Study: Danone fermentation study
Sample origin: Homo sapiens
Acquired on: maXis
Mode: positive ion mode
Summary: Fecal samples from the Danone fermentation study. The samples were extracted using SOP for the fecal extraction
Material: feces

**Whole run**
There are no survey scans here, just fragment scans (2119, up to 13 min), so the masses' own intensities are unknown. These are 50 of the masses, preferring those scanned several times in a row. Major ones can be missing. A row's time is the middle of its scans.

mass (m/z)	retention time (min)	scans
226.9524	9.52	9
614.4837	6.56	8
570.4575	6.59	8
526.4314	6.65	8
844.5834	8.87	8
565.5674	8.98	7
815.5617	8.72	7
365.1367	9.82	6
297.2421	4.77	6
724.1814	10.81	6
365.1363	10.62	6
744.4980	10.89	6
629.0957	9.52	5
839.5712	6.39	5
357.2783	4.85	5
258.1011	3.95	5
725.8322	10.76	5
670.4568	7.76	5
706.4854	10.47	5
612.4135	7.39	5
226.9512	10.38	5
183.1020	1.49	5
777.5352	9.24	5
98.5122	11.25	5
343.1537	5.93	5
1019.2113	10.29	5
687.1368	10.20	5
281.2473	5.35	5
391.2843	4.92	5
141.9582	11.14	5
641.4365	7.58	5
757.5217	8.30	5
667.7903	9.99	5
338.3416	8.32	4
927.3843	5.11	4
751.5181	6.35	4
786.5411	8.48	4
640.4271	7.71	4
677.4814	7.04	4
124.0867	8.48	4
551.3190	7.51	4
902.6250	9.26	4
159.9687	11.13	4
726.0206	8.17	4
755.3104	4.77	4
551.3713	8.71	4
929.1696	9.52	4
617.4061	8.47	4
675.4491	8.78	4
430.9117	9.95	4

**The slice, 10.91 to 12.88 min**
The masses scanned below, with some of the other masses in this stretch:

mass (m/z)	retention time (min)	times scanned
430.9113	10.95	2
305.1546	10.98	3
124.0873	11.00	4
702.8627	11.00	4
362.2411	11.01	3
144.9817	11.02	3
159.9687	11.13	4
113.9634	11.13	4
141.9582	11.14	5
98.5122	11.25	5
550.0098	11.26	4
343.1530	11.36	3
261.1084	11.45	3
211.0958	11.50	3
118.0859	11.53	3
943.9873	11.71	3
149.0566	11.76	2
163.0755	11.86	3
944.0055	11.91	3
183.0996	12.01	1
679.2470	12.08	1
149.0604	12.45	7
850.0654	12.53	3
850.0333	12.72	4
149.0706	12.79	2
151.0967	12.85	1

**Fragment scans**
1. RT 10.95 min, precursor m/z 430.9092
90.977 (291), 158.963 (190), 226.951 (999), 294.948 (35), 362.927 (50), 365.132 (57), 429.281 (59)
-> Likely inorganic or metal-containing ion.

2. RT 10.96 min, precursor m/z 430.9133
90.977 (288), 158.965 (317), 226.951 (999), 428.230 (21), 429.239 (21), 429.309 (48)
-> Likely salt cluster ion.

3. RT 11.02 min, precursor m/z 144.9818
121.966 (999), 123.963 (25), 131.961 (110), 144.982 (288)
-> Likely inorganic or metal-containing ion.

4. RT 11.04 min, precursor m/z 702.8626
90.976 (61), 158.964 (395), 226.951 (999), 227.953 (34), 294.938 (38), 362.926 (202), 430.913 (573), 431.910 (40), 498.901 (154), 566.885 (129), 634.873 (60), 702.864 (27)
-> Likely salt cluster ion.

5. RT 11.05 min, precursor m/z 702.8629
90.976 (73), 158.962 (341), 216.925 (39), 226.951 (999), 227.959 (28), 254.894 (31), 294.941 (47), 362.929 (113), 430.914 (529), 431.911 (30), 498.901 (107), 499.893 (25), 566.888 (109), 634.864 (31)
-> Likely salt cluster ion.

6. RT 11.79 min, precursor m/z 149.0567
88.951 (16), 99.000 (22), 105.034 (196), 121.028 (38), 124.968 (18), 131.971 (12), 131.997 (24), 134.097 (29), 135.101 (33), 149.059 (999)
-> Unassigned.

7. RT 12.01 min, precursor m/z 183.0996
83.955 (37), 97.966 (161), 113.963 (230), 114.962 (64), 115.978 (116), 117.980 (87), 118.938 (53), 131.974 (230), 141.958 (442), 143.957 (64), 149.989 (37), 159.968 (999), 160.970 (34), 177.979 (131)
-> Likely inorganic or metal-containing ion.

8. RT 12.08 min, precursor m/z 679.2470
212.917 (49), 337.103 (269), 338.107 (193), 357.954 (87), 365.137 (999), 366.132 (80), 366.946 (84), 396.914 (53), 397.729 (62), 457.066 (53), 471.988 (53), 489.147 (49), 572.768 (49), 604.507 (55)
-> Ion formula probably C35H35N8O5S+. A better scan would help confirm this.
Possible structures for C35H34N8O5S [M+H]+ (probability):
  [C-]#[N+]C(=Cc1cc2c(s1)-c1ccc(N(C)CCOC(=O)NCc3ccc(COc4nc(N)nc5nc[nH]c45)cc3)cc1C2(C)C)C(=O)OC: 0.19
  COC(=O)C(C#N)=Cc1cc2c(s1)-c1ccc(N(C)CCOC(=O)NCc3ccc(COc4nc(N)nc5nc[nH]c45)cc3)cc1C2(C)C: 0.07
  something else: 0.74

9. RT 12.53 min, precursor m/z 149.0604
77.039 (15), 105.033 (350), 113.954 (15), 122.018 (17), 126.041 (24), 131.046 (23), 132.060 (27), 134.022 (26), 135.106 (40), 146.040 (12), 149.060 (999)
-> [M+H]+ of C9H8O2; best candidate, uncertain: Cinnamic acid, O=C(O)C=Cc1ccccc1.
Assigned peaks:
  m/z 77.039 C6H5+ loss of C3H4O2
  m/z 105.033 C7H5O+ loss of C2H4O
  m/z 149.060 precursor
Possible structures for C9H8O2 [M+H]+ (probability):
  Cinnamic acid, O=C(O)C=Cc1ccccc1: 0.61
  Vinyl benzoate, C=COC(=O)c1ccccc1: 0.07
  something else: 0.32

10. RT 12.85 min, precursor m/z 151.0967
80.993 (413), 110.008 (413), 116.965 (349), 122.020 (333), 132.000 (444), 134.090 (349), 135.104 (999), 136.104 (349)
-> C6H15O4+; most likely C6H14O4 as [M+H]+. No structure assigned.

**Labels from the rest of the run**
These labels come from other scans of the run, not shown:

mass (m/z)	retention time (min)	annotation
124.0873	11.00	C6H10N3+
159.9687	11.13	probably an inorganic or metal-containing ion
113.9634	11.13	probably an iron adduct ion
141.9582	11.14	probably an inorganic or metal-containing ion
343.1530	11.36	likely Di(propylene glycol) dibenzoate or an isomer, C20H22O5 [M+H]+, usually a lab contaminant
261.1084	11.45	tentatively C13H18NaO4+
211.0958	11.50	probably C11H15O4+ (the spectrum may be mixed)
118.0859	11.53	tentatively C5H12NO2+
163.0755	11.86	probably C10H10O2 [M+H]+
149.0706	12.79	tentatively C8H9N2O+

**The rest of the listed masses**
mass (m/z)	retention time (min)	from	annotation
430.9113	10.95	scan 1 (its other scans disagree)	probably an inorganic or metal-containing ion
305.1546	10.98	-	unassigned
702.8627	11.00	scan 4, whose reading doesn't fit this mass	unassigned
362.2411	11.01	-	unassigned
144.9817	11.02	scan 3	probably an inorganic or metal-containing ion
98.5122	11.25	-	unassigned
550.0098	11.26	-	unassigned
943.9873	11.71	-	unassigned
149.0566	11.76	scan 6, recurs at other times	unassigned (perhaps background, or a peak's tail)
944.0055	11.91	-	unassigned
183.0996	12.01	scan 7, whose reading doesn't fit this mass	unassigned
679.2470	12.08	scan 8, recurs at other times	tentatively C35H35N8O5S+ (perhaps background, or a peak's tail)
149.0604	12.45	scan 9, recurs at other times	tentatively Cinnamic acid, C9H8O2 [M+H]+ (perhaps background, or a peak's tail)
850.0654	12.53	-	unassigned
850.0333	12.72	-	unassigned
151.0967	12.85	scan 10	probably C6H14O4 [M+H]+